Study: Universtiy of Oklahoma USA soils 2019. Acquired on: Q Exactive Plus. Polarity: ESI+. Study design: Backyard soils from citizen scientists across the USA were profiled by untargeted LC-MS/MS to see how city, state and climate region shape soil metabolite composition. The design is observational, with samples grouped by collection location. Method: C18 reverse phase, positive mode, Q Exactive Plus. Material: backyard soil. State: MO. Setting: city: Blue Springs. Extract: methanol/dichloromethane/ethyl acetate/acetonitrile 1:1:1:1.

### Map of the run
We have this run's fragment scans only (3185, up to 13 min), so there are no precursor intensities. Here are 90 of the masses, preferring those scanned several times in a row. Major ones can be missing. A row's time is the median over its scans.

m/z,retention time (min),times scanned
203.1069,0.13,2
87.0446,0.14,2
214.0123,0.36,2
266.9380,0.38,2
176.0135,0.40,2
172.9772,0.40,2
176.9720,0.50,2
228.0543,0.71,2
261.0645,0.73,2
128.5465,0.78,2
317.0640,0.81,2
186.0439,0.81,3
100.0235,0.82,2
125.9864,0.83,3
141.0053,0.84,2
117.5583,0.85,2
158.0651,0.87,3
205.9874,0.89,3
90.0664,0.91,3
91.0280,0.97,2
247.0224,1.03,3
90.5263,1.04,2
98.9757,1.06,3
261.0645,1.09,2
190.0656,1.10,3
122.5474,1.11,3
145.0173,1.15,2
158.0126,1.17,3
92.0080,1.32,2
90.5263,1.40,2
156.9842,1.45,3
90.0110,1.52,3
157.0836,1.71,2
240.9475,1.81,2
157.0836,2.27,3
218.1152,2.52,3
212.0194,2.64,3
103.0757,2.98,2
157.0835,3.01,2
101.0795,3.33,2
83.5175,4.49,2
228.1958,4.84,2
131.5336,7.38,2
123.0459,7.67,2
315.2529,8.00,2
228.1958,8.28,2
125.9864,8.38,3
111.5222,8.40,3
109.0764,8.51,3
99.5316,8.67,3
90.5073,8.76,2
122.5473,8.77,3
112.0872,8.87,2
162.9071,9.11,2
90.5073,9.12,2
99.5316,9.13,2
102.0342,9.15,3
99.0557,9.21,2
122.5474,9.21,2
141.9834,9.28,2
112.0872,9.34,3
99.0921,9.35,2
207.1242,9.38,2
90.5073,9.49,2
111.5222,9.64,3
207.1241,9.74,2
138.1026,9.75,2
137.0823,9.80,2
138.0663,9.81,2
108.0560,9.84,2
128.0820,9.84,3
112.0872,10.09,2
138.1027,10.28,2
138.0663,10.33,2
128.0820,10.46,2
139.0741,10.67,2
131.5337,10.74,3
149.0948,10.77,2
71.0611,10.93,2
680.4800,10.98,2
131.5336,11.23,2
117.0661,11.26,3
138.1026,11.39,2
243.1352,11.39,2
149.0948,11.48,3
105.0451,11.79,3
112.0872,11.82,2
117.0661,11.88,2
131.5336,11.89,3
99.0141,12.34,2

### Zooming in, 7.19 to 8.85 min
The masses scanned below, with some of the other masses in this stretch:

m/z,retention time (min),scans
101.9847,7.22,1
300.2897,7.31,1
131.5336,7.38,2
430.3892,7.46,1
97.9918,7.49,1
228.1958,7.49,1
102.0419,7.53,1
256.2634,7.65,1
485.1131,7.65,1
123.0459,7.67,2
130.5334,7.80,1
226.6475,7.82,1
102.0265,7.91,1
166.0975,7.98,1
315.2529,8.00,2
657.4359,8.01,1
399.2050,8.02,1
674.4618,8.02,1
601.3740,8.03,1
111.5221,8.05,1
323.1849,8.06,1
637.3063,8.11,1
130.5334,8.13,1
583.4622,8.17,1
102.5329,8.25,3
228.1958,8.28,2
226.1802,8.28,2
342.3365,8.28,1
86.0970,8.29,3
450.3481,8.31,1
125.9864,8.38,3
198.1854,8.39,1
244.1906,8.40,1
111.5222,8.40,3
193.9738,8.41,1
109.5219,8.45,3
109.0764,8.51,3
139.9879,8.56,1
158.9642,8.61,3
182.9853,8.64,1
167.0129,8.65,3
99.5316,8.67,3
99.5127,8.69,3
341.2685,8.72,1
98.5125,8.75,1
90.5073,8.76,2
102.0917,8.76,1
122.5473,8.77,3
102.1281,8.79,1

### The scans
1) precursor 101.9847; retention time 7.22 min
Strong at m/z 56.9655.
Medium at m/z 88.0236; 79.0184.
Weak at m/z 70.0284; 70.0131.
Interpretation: Not annotated.

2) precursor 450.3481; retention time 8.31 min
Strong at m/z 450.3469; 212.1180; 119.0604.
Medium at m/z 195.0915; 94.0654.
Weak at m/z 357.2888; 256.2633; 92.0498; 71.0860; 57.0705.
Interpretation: C29H44N3O+; most likely C29H43N3O as [M+H]+. No structure assigned.
Peak assignments: 57.0705 = C4H9+; 71.0860 = C5H11+; 92.0498 = C6H6N+; 94.0654 = C6H8N+; 119.0604 = C7H7N2+; 195.0915 = C13H11N2+; 212.1180 = C13H14N3+; 256.2633 = C16H34NO+ (C13H10N2 lost); 450.3469 = precursor
Candidates for C29H43N3O [M+H]+, with the chance of each: CCCCCCCCCCCCCCCC(=O)NC(=Nc1ccccc1)Nc1ccccc1 (in silico) 22%; none of these 78%

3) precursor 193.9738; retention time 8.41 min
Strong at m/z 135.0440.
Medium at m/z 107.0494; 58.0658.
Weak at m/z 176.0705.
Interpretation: Unknown.

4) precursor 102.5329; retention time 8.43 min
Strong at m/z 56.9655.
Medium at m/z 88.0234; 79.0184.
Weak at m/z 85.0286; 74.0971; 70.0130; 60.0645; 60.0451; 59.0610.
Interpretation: No confident match or formula.

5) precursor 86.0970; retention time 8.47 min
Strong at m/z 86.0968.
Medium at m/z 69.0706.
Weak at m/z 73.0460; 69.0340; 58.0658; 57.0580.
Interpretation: C5H12N+; most likely C5H11N as [M+H]+. No structure assigned.
Peak assignments: 58.0658 = C3H8N+ (C2H4 lost); 69.0706 = C5H9+ (NH3 lost); 86.0968 = precursor
Candidates for C5H11N [M+H]+, with the chance of each: Piperidine, C1CCNCC1 40%; 3-methylbutan-1-imine, CC(C)CC=N 10%; 2-methylbutan-1-imine, CCC(C)C=N 4%; none of these 46%

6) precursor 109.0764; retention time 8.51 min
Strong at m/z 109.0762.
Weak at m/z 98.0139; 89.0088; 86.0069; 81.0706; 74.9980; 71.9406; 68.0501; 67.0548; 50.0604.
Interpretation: The ion is C6H9N2+.

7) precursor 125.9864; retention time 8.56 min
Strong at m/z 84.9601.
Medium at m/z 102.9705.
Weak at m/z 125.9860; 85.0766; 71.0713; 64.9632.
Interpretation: Likely inorganic or metal-containing ion.

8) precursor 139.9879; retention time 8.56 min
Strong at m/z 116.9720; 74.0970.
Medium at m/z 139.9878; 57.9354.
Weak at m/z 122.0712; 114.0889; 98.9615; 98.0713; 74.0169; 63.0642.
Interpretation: Likely inorganic or metal-containing ion. A better scan would help confirm this.

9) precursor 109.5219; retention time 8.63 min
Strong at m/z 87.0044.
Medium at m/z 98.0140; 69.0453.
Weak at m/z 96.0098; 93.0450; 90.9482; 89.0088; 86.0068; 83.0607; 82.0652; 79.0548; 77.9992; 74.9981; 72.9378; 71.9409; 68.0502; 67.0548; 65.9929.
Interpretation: No annotation.

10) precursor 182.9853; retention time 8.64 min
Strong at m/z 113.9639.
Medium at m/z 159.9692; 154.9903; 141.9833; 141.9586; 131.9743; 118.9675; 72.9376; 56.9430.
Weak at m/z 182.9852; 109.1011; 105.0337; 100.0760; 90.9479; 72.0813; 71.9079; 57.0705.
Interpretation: Likely inorganic or metal-containing ion.

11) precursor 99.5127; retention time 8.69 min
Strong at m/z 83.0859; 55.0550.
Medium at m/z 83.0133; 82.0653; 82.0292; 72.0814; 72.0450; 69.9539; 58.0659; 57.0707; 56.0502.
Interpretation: No confident match or formula.

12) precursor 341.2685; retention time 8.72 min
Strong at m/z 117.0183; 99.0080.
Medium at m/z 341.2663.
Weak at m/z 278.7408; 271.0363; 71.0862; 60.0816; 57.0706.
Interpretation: Likely Bis(2-ethylhexyl), CCCCC(CC)COC(=O)C=CC(=O)OCC(CC)CCCC (C20H36O4, [M+H]+). Class: Fatty Acyls.
Peak assignments: 57.0706 = C4H9+; 71.0862 = C5H11+; 99.0080 = C4H3O3+; 117.0183 = C4H5O4+; 341.2663 = precursor
Candidates for C20H36O4 [M+H]+, with the chance of each: Bis(2-ethylhexyl), CCCCC(CC)COC(=O)C=CC(=O)OCC(CC)CCCC 79%; none of these 21%

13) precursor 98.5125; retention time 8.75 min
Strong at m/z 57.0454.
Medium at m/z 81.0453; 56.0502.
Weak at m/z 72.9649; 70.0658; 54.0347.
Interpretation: No annotation.

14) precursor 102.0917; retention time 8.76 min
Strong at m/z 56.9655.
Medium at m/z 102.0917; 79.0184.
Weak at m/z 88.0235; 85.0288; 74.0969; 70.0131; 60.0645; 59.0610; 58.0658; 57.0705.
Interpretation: The ion is C5H12NO+. Possibly formed in the source. Some main peaks are unassigned, so the spectrum may be mixed.

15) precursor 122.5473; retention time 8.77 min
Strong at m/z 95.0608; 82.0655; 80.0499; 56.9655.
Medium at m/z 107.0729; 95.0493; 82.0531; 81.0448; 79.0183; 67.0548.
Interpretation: No annotation.

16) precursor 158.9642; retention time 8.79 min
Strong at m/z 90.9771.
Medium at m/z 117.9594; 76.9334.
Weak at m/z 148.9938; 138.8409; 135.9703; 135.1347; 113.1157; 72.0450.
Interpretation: Likely salt cluster ion.

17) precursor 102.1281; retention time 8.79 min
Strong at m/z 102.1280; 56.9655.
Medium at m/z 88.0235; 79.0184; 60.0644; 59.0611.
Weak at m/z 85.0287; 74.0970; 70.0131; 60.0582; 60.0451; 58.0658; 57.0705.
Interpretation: Tentative composition C6H16N+. Some main peaks are unassigned, so the spectrum may be mixed.

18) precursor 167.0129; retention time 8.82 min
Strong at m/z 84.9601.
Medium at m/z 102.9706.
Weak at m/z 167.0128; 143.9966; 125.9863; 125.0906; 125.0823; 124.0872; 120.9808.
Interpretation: Likely inorganic or metal-containing ion.

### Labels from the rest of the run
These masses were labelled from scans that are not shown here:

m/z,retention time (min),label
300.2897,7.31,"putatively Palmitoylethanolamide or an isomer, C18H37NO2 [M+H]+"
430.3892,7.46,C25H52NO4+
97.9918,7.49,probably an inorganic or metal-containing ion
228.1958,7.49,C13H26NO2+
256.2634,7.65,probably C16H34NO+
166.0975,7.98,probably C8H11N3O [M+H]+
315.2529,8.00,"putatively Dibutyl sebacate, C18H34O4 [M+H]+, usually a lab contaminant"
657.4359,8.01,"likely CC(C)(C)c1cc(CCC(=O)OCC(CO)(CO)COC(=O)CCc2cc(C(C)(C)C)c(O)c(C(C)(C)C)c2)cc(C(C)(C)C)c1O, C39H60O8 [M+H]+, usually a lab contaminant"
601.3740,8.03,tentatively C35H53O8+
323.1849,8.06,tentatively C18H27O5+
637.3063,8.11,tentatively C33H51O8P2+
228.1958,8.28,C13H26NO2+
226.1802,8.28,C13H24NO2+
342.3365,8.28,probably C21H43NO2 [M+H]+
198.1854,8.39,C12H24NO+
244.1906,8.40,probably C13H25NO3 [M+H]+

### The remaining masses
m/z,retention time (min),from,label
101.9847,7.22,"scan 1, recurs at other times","unlabelled (perhaps background, or a peak's tail)"
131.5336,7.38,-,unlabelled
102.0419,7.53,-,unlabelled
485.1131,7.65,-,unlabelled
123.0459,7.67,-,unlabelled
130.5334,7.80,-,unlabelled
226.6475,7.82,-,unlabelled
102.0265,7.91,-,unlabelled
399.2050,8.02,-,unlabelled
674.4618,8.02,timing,"probably [M+NH4]+ of the molecule that gives 657.4359 (C39H60O8), usually a lab contaminant"
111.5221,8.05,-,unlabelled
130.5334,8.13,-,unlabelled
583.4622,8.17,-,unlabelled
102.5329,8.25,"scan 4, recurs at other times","unlabelled (perhaps background, or a peak's tail)"
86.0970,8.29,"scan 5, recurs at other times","probably C5H11N [M+H]+ (perhaps background, or a peak's tail)"
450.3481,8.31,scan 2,probably C29H43N3O [M+H]+
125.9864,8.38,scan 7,probably an inorganic or metal-containing ion
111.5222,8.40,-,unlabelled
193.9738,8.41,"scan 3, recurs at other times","unlabelled (perhaps background, or a peak's tail)"
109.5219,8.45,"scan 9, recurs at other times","unlabelled (perhaps background, or a peak's tail)"
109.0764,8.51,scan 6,probably C6H9N2+
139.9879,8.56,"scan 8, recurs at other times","probably an inorganic or metal-containing ion (perhaps background, or a peak's tail)"
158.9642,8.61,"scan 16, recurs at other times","probably a salt cluster ion (perhaps background, or a peak's tail)"
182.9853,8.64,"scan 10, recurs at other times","probably an inorganic or metal-containing ion (perhaps background, or a peak's tail)"
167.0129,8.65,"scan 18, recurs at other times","probably an inorganic or metal-containing ion (perhaps background, or a peak's tail)"
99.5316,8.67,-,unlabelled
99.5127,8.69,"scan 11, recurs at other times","unlabelled (perhaps background, or a peak's tail)"
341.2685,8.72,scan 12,"likely Bis(2-ethylhexyl), C20H36O4 [M+H]+, usually a lab contaminant"
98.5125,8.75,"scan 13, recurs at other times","unlabelled (perhaps background, or a peak's tail)"
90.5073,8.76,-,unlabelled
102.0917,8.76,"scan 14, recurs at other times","probably C5H12NO+ (the spectrum may be mixed) (perhaps background, or a peak's tail)"
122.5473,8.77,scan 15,unlabelled
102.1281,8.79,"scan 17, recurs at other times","tentatively C6H16N+ (the spectrum may be mixed) (perhaps background, or a peak's tail)"

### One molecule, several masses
- At 8.01 min, 2 masses probably come from one molecule, likely CC(C)(C)c1cc(CCC(=O)OCC(CO)(CO)COC(=O)CCc2cc(C(C)(C)C)c(O)c(C(C)(C)C)c2)cc(C(C)(C)C)c1O (C39H60O8), usually a lab contaminant: 657.4359 [M+H]+ and 674.4618 [M+NH4]+.